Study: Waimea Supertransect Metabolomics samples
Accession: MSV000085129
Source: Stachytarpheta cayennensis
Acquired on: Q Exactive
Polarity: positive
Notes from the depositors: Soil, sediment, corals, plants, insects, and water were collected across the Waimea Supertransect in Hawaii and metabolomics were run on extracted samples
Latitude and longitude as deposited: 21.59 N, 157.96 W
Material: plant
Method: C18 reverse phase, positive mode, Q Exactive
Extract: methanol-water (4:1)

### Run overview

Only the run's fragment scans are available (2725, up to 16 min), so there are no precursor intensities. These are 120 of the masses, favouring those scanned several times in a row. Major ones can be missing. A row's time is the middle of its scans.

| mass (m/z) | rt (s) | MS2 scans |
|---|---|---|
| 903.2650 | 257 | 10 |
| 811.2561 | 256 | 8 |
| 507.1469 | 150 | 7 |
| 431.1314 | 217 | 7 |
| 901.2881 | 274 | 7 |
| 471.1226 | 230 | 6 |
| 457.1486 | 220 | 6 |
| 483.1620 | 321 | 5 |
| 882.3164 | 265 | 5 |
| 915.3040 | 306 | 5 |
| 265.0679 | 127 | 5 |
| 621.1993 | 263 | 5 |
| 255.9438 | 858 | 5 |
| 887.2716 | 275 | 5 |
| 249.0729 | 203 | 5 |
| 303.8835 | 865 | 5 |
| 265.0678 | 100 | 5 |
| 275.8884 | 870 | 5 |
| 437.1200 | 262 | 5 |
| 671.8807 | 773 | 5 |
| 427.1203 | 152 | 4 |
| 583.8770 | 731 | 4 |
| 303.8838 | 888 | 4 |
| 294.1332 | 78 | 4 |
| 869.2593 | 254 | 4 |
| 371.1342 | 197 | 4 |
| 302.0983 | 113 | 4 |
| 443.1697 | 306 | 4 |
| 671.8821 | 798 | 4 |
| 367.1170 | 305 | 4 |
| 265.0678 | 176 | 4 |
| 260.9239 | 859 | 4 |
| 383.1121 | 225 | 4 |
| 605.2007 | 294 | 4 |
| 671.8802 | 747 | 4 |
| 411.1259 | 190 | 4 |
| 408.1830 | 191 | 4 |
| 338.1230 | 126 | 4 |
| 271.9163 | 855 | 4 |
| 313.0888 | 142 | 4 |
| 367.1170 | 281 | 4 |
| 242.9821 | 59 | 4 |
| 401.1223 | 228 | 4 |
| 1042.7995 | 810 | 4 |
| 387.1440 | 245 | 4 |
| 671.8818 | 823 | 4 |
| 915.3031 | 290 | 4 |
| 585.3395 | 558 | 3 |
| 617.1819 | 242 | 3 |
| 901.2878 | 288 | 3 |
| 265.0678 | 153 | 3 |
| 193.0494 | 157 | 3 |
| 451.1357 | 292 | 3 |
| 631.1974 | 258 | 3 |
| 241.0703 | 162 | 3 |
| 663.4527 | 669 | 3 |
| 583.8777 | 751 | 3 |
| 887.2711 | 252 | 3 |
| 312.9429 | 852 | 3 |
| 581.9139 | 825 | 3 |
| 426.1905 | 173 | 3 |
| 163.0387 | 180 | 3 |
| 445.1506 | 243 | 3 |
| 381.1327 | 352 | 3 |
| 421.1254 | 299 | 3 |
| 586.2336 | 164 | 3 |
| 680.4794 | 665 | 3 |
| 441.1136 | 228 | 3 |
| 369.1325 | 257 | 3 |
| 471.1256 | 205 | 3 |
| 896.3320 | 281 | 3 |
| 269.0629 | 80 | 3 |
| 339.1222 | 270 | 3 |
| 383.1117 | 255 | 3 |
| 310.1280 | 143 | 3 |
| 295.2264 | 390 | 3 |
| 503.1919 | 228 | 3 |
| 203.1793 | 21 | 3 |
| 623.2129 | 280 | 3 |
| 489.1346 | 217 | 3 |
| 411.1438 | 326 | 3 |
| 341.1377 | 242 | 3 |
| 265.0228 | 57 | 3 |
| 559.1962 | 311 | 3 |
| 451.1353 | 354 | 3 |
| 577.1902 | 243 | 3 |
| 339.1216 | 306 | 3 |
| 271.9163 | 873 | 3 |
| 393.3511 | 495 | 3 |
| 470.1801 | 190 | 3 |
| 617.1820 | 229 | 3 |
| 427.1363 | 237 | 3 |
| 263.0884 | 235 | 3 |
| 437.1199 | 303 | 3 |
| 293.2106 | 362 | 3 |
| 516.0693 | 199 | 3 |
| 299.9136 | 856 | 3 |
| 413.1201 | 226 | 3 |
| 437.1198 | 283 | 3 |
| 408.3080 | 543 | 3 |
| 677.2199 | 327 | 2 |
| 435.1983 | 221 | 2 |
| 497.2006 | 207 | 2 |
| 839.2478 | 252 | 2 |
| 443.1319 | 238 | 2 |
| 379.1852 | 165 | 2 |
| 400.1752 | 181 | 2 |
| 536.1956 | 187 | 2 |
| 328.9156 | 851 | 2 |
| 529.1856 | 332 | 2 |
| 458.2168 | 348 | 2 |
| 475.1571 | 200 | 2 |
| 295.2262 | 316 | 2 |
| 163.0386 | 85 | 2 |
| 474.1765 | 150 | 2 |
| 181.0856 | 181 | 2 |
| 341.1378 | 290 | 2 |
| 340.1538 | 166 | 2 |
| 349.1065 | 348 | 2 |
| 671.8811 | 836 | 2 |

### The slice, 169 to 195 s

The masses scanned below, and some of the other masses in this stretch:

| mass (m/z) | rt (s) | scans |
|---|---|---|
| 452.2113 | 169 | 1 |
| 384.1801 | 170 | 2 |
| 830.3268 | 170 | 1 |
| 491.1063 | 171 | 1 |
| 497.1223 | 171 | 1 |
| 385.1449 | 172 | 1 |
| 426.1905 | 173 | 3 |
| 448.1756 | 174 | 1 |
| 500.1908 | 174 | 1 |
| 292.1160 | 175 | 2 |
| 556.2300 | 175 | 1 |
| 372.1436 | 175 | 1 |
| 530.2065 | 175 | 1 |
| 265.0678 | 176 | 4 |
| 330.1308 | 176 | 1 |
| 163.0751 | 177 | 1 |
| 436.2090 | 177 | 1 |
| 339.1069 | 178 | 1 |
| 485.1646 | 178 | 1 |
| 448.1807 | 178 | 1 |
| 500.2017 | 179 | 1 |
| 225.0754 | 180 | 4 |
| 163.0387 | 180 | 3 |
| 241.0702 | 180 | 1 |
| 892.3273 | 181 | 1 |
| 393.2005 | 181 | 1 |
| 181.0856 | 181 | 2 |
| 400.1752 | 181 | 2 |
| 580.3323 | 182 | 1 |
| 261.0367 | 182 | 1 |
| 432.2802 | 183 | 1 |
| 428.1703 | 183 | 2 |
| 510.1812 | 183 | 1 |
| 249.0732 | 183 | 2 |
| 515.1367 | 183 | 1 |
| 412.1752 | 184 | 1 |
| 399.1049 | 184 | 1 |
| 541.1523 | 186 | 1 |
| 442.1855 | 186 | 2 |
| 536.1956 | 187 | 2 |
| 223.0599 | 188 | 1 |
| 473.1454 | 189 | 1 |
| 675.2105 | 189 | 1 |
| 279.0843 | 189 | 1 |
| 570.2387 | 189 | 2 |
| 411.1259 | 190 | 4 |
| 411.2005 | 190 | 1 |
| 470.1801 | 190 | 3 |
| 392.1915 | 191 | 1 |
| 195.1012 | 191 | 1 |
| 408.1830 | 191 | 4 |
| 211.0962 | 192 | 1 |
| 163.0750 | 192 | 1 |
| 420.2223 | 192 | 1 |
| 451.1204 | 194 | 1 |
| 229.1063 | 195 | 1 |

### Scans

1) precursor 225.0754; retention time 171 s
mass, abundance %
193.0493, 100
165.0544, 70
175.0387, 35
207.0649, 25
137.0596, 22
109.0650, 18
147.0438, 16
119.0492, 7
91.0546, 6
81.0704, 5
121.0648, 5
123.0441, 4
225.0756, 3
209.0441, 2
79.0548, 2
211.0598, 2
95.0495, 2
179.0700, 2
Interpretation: Ion C11H13O5+, likely [M+H]+ of C11H12O5; structure open.
Assigned peaks:
- m/z 81.0704 C6H9+
- m/z 91.0546 C7H7+
- m/z 109.0650 C7H9O+
- m/z 119.0492 C8H7O+
- m/z 121.0648 C8H9O+
- m/z 123.0441 C7H7O2+
- m/z 137.0596 C8H9O2+
- m/z 147.0438 C9H7O2+
- m/z 165.0544 C9H9O3+
- m/z 175.0387 C10H7O3+
- m/z 193.0493 C10H9O4+
- m/z 207.0649 C11H11O4+
- m/z 225.0756 C11H13O5+ precursor
Ranked candidates for C11H12O5 [M+H]+:
- COC1OC(=O)c2c(O)c(C)c(O)c(C)c21 (in silico), p=7%
- COC(=O)C1=COC2OCC34OC3CC1C24, p=6%
- COC(=O)c1c(C)cc(=O)c(O)c(O)c1C, p=4%
- something else, p=83%

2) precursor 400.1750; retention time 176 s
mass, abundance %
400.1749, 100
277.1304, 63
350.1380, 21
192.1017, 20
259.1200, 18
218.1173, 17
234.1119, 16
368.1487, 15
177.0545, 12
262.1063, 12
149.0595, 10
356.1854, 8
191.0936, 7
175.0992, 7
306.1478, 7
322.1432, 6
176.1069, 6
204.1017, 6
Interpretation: Ion formula probably C22H26NO6+.
Assigned peaks:
- m/z 149.0595 C9H9O2+
- m/z 175.0992 C11H13NO+•
- m/z 176.1069 C11H14NO+
- m/z 177.0545 C10H9O3+
- m/z 191.0936 C11H13NO2+•
- m/z 192.1017 C11H14NO2+
- m/z 204.1017 C12H14NO2+
- m/z 218.1173 C13H16NO2+
- m/z 234.1119 C13H16NO3+
- m/z 259.1200 C15H17NO3+•
- m/z 277.1304 C15H19NO4+•
- m/z 322.1432 C20H20NO3+
- m/z 350.1380 C21H20NO4+
- m/z 356.1854 C21H26NO4+
- m/z 368.1487 C21H22NO5+
- m/z 400.1749 C22H26NO6+ precursor

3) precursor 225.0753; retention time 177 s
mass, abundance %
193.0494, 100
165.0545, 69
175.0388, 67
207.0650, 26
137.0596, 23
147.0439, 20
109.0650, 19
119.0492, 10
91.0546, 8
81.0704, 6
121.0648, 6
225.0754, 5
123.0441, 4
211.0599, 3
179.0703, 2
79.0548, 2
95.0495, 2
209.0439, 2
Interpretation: The ion is C11H13O5+.
Assigned peaks:
- m/z 81.0704 C6H9+
- m/z 91.0546 C7H7+
- m/z 109.0650 C7H9O+
- m/z 119.0492 C8H7O+
- m/z 121.0648 C8H9O+
- m/z 123.0441 C7H7O2+
- m/z 137.0596 C8H9O2+
- m/z 147.0439 C9H7O2+
- m/z 165.0545 C9H9O3+
- m/z 175.0388 C10H7O3+
- m/z 193.0494 C10H9O4+
- m/z 207.0650 C11H11O4+
- m/z 225.0754 C11H13O5+ precursor

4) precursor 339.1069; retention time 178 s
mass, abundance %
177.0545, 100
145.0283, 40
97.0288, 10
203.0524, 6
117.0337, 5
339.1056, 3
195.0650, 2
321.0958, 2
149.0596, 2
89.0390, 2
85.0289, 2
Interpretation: The ion is C16H19O8+.
Assigned peaks:
- m/z 97.0288 C5H5O2+
- m/z 117.0337 C8H5O+
- m/z 145.0283 C9H5O2+
- m/z 177.0545 C10H9O3+
- m/z 339.1056 C16H19O8+ precursor

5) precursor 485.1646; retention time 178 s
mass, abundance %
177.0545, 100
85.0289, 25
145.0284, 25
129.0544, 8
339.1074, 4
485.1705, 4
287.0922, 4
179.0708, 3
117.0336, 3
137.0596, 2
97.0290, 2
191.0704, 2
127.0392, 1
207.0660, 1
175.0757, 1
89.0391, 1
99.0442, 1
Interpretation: The ion is C22H29O12+.
Assigned peaks:
- m/z 85.0289 C4H5O2+
- m/z 129.0544 C6H9O3+
- m/z 145.0284 C9H5O2+
- m/z 177.0545 C10H9O3+
- m/z 339.1074 C16H19O8+
- m/z 485.1705 C22H29O12+ precursor

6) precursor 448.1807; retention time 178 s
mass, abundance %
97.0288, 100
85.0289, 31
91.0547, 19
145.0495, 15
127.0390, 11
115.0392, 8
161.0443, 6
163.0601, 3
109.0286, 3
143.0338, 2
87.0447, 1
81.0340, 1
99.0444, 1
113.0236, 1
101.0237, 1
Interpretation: Ion C19H30NO11+, likely [M+NH4]+ of C19H26O11; structure open. Class: Organooxygen compounds.
Assigned peaks:
- m/z 85.0289 C4H5O2+
- m/z 91.0547 C7H7+
- m/z 97.0288 C5H5O2+
- m/z 115.0392 C5H7O3+
- m/z 127.0390 C6H7O3+
- m/z 145.0495 C6H9O4+
- m/z 161.0443 C6H9O5+

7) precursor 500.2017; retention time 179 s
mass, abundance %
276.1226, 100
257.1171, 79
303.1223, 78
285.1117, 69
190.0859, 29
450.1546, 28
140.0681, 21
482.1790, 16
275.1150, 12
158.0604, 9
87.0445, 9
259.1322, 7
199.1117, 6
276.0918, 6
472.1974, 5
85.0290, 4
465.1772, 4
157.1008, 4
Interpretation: By mass alone: 87.0445 C4H7O2+. Ranked ion formulas (unconfirmed): C25H30N3O8+ 0.25. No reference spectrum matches.

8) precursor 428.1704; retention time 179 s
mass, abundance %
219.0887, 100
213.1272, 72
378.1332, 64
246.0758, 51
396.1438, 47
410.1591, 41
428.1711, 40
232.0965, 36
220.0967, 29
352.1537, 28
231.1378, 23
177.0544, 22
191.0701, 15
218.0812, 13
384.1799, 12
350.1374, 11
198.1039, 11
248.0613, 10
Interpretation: Ion C23H26NO7+, likely [M+H]+ of C23H25NO7; structure open.
Assigned peaks:
- m/z 177.0544 C10H9O3+
- m/z 191.0701 C11H11O3+
- m/z 198.1039 C14H14O+•
- m/z 213.1272 C15H17O+
- m/z 218.0812 C12H12NO3+
- m/z 219.0887 C12H13NO3+•
- m/z 220.0967 C12H14NO3+
- m/z 231.1378 C15H19O2+
- m/z 232.0965 C13H14NO3+
- m/z 246.0758 C13H12NO4+
- m/z 350.1374 C18H22O7+•
- m/z 352.1537 C21H22NO4+
- m/z 378.1332 C22H20NO5+
- m/z 384.1799 C22H26NO5+
- m/z 396.1438 C22H22NO6+
- m/z 410.1591 C23H24NO6+
- m/z 428.1711 C23H26NO7+ precursor

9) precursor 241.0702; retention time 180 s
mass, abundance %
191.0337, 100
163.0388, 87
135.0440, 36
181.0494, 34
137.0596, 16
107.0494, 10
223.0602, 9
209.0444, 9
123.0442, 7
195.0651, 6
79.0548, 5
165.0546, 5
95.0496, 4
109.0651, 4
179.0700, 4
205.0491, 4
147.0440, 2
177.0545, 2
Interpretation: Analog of IsoFerulic acid (COc1ccc(C=CC(=O)O)cc1O); mass difference +46.0055, +CH2O2. (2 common, 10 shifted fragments) Likely C11H12O6, observed as [M+H]+. The scaffold is a hypothesis.
Assigned peaks:
- m/z 107.0494 C7H7O+
- m/z 123.0442 C7H7O2+
- m/z 135.0440 C8H7O2+
- m/z 137.0596 C8H9O2+
- m/z 147.0440 C9H7O2+
- m/z 163.0388 C9H7O3+
- m/z 177.0545 C10H9O3+
- m/z 181.0494 C9H9O4+
- m/z 191.0337 C10H7O4+
- m/z 195.0651 C10H11O4+
- m/z 209.0444 C10H9O5+
- m/z 223.0602 C11H11O5+

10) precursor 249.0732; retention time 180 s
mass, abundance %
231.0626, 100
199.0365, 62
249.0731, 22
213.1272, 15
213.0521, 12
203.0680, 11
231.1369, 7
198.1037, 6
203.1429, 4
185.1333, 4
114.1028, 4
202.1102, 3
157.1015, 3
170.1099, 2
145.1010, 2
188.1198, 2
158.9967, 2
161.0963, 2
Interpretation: Tentatively Genipin, COC(=O)C1=COC(O)C2C(CO)=CCC12 (C11H14O5, [M+Na]+). A better scan would help confirm this.
Assigned peaks:
- m/z 203.0680 C10H12NaO3+
- m/z 231.0626 C11H12NaO4+
- m/z 249.0731 C11H14NaO5+ precursor
Ranked candidates for C11H14O5 [M+Na]+:
- Genipin, COC(=O)C1=COC(O)C2C(CO)=CCC12, p=55%
- COC(=O)C1=C2CCC(C)=C2C(O)OC1O, p=3%
- something else, p=42%

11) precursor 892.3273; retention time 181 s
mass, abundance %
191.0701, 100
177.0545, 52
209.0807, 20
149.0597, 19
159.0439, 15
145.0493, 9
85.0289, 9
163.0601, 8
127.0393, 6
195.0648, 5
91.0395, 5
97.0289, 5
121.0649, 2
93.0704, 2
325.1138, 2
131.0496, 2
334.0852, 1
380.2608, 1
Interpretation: Ion C35H58NO25+, likely [M+NH4]+ of C35H54O25; structure open.
Assigned peaks:
- m/z 85.0289 C4H5O2+
- m/z 91.0395 C3H7O3+
- m/z 97.0289 C5H5O2+
- m/z 127.0393 C6H7O3+
- m/z 145.0493 C6H9O4+
- m/z 149.0597 C9H9O2+
- m/z 159.0439 C10H7O2+
- m/z 163.0601 C6H11O5+
- m/z 177.0545 C10H9O3+
- m/z 191.0701 C11H11O3+
- m/z 195.0648 C10H11O4+
- m/z 209.0807 C11H13O4+

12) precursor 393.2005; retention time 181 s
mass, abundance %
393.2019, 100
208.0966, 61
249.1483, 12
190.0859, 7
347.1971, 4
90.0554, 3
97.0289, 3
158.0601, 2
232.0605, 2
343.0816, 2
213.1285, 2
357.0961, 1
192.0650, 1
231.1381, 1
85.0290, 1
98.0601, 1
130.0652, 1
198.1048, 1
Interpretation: Ranked ion formulas (unconfirmed): C20H29N2O6+ 0.41. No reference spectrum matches.

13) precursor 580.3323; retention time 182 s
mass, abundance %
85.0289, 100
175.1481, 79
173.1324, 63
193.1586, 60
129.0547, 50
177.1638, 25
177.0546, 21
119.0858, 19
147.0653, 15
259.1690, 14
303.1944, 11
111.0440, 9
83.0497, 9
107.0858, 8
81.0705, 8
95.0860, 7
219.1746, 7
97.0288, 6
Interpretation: Ion C27H50NO12+, likely [M+NH4]+ of C27H46O12; structure open.
Assigned peaks:
- m/z 81.0705 C6H9+
- m/z 83.0497 C5H7O+
- m/z 85.0289 C4H5O2+
- m/z 95.0860 C7H11+
- m/z 97.0288 C5H5O2+
- m/z 107.0858 C8H11+
- m/z 111.0440 C6H7O2+
- m/z 119.0858 C9H11+
- m/z 129.0547 C6H9O3+
- m/z 147.0653 C6H11O4+
- m/z 173.1324 C13H17+
- m/z 175.1481 C13H19+
- m/z 177.0546 C10H9O3+
- m/z 177.1638 C13H21+
- m/z 193.1586 C13H21O+
- m/z 219.1746 C15H23O+
- m/z 259.1690 C17H23O2+

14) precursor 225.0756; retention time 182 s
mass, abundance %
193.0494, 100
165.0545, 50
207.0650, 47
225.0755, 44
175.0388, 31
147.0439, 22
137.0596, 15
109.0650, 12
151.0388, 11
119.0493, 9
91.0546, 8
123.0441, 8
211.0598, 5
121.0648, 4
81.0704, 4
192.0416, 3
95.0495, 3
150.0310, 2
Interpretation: Ion C11H13O5+, likely [M+H]+ of C11H12O5; structure open.
Assigned peaks:
- m/z 91.0546 C7H7+
- m/z 109.0650 C7H9O+
- m/z 119.0493 C8H7O+
- m/z 121.0648 C8H9O+
- m/z 123.0441 C7H7O2+
- m/z 137.0596 C8H9O2+
- m/z 147.0439 C9H7O2+
- m/z 151.0388 C8H7O3+
- m/z 165.0545 C9H9O3+
- m/z 175.0388 C10H7O3+
- m/z 193.0494 C10H9O4+
- m/z 207.0650 C11H11O4+
- m/z 211.0598 C10H11O5+
- m/z 225.0755 C11H13O5+ precursor
Ranked candidates for C11H12O5 [M+H]+:
- COC1OC(=O)c2c(O)c(C)c(O)c(C)c21 (in silico), p=7%
- COC(=O)C1=COC2OCC34OC3CC1C24, p=6%
- COC(=O)c1c(C)cc(=O)c(O)c(O)c1C, p=4%
- something else, p=83%

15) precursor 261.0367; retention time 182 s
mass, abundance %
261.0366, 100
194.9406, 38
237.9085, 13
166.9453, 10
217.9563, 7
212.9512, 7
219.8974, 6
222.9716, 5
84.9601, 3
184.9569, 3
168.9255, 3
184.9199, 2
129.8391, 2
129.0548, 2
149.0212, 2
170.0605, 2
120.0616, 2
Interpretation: Reads as inorganic or metal-containing ion.

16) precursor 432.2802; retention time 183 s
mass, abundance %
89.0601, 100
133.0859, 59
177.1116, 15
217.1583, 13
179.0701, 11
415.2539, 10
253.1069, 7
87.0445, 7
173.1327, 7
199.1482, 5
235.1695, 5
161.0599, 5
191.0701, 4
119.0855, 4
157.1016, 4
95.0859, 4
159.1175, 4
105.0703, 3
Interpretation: Likely Nonaethylene glycol, OCCOCCOCCOCCOCCOCCOCCOCCOCCO (C18H38O10, [M+NH4]+). Class: Organooxygen compounds.
Assigned peaks:
- m/z 87.0445 C4H7O2+
- m/z 89.0601 C4H9O2+ (*CCOCCO)
- m/z 133.0859 C6H13O3+ (*CCOCCOCCO)
- m/z 161.0599 C10H9O2+
- m/z 173.1327 C13H17+
- m/z 177.1116 C8H17O4+ (*CCOCCOCCOCCO)
- m/z 179.0701 C10H11O3+
- m/z 191.0701 C11H11O3+
- m/z 199.1482 C15H19+
- m/z 217.1583 C15H21O+
- m/z 235.1695 C15H23O2+
- m/z 415.2539 C18H39O10+
Ranked candidates for C18H38O10 [M+NH4]+:
- Nonaethylene glycol, OCCOCCOCCOCCOCCOCCOCCOCCOCCO, p=84%
- something else, p=16%

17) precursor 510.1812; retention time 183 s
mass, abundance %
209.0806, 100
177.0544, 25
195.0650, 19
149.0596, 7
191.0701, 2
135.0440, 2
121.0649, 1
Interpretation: The ion is C20H32NO14+.
Assigned peaks:
- m/z 149.0596 C9H9O2+
- m/z 177.0544 C10H9O3+
- m/z 195.0650 C10H11O4+
- m/z 209.0806 C11H13O4+

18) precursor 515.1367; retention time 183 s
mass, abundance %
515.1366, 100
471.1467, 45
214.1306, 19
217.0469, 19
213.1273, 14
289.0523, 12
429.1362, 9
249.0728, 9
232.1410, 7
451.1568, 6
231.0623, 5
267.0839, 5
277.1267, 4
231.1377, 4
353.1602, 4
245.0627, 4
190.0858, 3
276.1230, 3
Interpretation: The ion is C20H28NaO14+.
Assigned peaks:
- m/z 213.1273 C15H17O+
- m/z 217.0469 C10H10NaO4+
- m/z 231.0623 C11H12NaO4+
- m/z 231.1377 C15H19O2+
- m/z 245.0627 C8H14NaO7+
- m/z 249.0728 C11H14NaO5+
- m/z 267.0839 C11H16NaO6+
- m/z 277.1267 C10H22NaO7+
- m/z 353.1602 C18H25O7+
- m/z 429.1362 C17H26NaO11+
- m/z 471.1467 C19H28NaO12+
- m/z 515.1366 C20H28NaO14+ precursor

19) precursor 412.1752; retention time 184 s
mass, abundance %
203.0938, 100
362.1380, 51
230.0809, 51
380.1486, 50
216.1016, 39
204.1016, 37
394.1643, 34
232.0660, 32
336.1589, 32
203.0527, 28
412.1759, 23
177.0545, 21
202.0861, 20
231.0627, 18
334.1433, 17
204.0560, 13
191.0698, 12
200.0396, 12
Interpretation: Ion C23H26NO6+, likely [M+H]+ of C23H25NO6; structure open.
Assigned peaks:
- m/z 177.0545 C10H9O3+
- m/z 191.0698 C11H11O3+
- m/z 202.0861 C12H12NO2+
- m/z 203.0938 C12H13NO2+•
- m/z 204.1016 C12H14NO2+
- m/z 216.1016 C13H14NO2+
- m/z 230.0809 C13H12NO3+
- m/z 334.1433 C21H20NO3+
- m/z 336.1589 C21H22NO3+
- m/z 380.1486 C22H22NO5+
- m/z 394.1643 C23H24NO5+
- m/z 412.1759 C23H26NO6+ precursor

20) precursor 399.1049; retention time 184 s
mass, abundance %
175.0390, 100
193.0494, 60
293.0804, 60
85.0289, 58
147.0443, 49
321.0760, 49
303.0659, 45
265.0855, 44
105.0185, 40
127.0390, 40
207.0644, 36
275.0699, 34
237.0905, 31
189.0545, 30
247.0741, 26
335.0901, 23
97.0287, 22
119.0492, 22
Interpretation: Ion C19H20NaO8+, likely [M+Na]+ of C19H20O8; structure open. Another ion of the same compound would help confirm this.
Assigned peaks:
- m/z 85.0289 C4H5O2+
- m/z 97.0287 C5H5O2+
- m/z 105.0185 C3H5O4+
- m/z 119.0492 C8H7O+
- m/z 127.0390 C6H7O3+
- m/z 147.0443 C9H7O2+
- m/z 175.0390 C10H7O3+
- m/z 189.0545 C11H9O3+
- m/z 193.0494 C10H9O4+
- m/z 207.0644 C11H11O4+
- m/z 237.0905 C16H13O2+
- m/z 247.0741 C15H12NaO2+
- m/z 265.0855 C17H13O3+
- m/z 275.0699 C18H11O3+
- m/z 293.0804 C18H13O4+
- m/z 303.0659 C19H11O4+
- m/z 321.0760 C19H13O5+
- m/z 335.0901 C18H16NaO5+

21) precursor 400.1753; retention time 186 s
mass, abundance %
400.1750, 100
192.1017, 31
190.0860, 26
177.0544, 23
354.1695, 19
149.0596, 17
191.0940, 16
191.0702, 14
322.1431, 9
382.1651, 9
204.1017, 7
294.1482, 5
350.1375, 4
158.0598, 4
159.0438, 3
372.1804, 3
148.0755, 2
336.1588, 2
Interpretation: The ion is C22H26NO6+.
Assigned peaks:
- m/z 148.0755 C9H10NO+
- m/z 149.0596 C9H9O2+
- m/z 158.0598 C10H8NO+
- m/z 159.0438 C10H7O2+
- m/z 177.0544 C10H9O3+
- m/z 190.0860 C11H12NO2+
- m/z 191.0702 C11H11O3+
- m/z 191.0940 C11H13NO2+•
- m/z 192.1017 C11H14NO2+
- m/z 204.1017 C12H14NO2+
- m/z 294.1482 C19H20NO2+
- m/z 322.1431 C20H20NO3+
- m/z 336.1588 C21H22NO3+
- m/z 354.1695 C21H24NO4+
- m/z 372.1804 C21H26NO5+
- m/z 382.1651 C22H24NO5+
- m/z 400.1750 C22H26NO6+ precursor

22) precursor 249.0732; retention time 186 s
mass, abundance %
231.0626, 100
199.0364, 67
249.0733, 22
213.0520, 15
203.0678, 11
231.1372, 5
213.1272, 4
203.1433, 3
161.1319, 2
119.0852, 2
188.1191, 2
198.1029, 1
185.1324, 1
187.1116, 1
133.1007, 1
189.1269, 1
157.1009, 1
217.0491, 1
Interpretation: Tentatively Genipin, COC(=O)C1=COC(O)C2C(CO)=CCC12 (C11H14O5, [M+Na]+).
Assigned peaks:
- m/z 203.0678 C10H12NaO3+
- m/z 231.0626 C11H12NaO4+
- m/z 249.0733 C11H14NaO5+ precursor
Ranked candidates for C11H14O5 [M+Na]+:
- Genipin, COC(=O)C1=COC(O)C2C(CO)=CCC12, p=58%
- COC(=O)C1=C2CCC(C)=C2C(O)OC1O, p=7%
- something else, p=35%

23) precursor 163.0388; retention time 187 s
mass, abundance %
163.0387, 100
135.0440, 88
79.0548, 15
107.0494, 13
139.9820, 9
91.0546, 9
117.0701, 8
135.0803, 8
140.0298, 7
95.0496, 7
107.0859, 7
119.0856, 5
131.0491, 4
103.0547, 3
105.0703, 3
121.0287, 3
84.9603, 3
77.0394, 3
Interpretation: The ion is C9H7O3+.
Assigned peaks:
- m/z 79.0548 C6H7+
- m/z 91.0546 C7H7+
- m/z 107.0494 C7H7O+
- m/z 135.0440 C8H7O2+
- m/z 163.0387 C9H7O3+ precursor

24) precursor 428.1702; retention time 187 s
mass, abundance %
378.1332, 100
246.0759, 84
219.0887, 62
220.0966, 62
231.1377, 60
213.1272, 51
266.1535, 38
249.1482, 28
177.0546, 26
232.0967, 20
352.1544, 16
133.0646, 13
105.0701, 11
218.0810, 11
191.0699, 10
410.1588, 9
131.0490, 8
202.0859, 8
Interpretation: Ion C23H26NO7+, likely [M+H]+ of C23H25NO7; structure open.
Assigned peaks:
- m/z 105.0701 C8H9+
- m/z 131.0490 C9H7O+
- m/z 133.0646 C9H9O+
- m/z 177.0546 C10H9O3+
- m/z 191.0699 C11H11O3+
- m/z 202.0859 C12H12NO2+
- m/z 213.1272 C15H17O+
- m/z 218.0810 C12H12NO3+
- m/z 219.0887 C12H13NO3+•
- m/z 220.0966 C12H14NO3+
- m/z 231.1377 C15H19O2+
- m/z 232.0967 C13H14NO3+
- m/z 246.0759 C13H12NO4+
- m/z 249.1482 C15H21O3+
- m/z 266.1535 C18H20NO+
- m/z 352.1544 C21H22NO4+
- m/z 378.1332 C22H20NO5+

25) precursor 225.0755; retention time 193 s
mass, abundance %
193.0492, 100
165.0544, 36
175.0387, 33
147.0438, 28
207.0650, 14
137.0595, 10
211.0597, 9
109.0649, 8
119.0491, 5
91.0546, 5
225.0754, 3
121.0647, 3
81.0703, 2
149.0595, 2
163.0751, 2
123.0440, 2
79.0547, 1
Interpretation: Ion C11H13O5+, likely [M+H]+ of C11H12O5; structure open.
Assigned peaks:
- m/z 91.0546 C7H7+
- m/z 109.0649 C7H9O+
- m/z 119.0491 C8H7O+
- m/z 137.0595 C8H9O2+
- m/z 147.0438 C9H7O2+
- m/z 165.0544 C9H9O3+
- m/z 175.0387 C10H7O3+
- m/z 193.0492 C10H9O4+
- m/z 207.0650 C11H11O4+
- m/z 211.0597 C10H11O5+
- m/z 225.0754 C11H13O5+ precursor
Ranked candidates for C11H12O5 [M+H]+:
- COC1OC(=O)c2c(O)c(C)c(O)c(C)c21 (in silico), p=7%
- COC(=O)C1=COC2OCC34OC3CC1C24, p=6%
- COC(=O)c1c(C)cc(=O)c(O)c(O)c1C, p=4%
- something else, p=83%

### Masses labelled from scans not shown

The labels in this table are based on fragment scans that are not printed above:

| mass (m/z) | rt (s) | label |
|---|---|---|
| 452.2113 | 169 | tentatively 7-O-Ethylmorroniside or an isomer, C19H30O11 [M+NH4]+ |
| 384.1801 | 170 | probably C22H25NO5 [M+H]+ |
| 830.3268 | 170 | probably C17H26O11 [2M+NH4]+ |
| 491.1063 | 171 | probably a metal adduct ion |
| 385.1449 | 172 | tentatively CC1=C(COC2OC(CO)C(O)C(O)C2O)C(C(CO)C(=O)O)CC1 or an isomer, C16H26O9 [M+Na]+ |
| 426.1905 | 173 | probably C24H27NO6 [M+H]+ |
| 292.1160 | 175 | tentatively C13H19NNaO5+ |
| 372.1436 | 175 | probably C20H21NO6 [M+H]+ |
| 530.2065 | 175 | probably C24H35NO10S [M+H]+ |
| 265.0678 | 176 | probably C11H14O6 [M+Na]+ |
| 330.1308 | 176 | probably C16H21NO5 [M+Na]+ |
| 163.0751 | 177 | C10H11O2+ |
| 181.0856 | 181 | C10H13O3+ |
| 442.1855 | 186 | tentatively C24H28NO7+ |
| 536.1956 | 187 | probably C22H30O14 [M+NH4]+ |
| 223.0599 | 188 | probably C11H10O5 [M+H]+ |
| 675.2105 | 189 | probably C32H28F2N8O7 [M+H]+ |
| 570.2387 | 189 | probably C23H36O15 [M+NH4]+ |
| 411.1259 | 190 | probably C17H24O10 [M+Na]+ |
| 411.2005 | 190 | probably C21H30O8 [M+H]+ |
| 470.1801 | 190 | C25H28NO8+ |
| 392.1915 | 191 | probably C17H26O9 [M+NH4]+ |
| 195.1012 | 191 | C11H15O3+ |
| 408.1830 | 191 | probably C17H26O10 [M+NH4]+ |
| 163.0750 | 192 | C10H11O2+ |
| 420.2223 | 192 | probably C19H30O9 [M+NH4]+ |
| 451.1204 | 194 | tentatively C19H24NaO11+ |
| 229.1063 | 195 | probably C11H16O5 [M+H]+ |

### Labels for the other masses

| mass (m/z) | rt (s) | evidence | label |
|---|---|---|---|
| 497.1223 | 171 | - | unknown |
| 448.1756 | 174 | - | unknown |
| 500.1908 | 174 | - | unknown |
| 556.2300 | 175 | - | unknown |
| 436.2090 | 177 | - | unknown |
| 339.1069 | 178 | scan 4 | C16H19O8+ |
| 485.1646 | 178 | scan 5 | C22H29O12+ |
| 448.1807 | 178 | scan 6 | probably C19H26O11 [M+NH4]+ |
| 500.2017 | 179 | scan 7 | unknown |
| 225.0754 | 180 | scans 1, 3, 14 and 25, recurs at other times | probably C11H12O5 [M+H]+ (perhaps background, or a peak's tail) |
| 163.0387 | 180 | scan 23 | C9H7O3+ |
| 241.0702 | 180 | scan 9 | probably C11H12O6 [M+H]+ |
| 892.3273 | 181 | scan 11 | probably C35H54O25 [M+NH4]+ |
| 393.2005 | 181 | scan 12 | unknown |
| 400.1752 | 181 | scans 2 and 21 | tentatively C22H26NO6+ |
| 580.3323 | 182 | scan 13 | probably C27H46O12 [M+NH4]+ |
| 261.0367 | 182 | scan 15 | probably an inorganic or metal-containing ion |
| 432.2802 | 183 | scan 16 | likely Nonaethylene glycol, C18H38O10 [M+NH4]+, usually a lab contaminant |
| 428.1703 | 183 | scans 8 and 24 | probably C23H25NO7 [M+H]+ |
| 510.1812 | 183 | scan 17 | C20H32NO14+ |
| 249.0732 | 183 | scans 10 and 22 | tentatively Genipin, C11H14O5 [M+Na]+ |
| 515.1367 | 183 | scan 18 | C20H28NaO14+ |
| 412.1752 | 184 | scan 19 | probably C23H25NO6 [M+H]+ |
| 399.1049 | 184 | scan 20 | probably C19H20O8 [M+Na]+ |
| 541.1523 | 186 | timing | probably [M+Na]+ of the molecule that gives 536.1956 (C22H30O14) |
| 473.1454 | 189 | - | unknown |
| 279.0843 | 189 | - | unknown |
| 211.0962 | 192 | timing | probably [M+H-H2O]+ of the molecule that gives 229.1063 (C11H16O5) |

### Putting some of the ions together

- At 187 s, 2 masses probably come from one molecule, C22H30O14: 536.1956 [M+NH4]+ and 541.1523 [M+Na]+.
- At 195 s, 2 masses probably come from one molecule, C11H16O5: 229.1063 [M+H]+ and 211.0962 [M+H-H2O]+.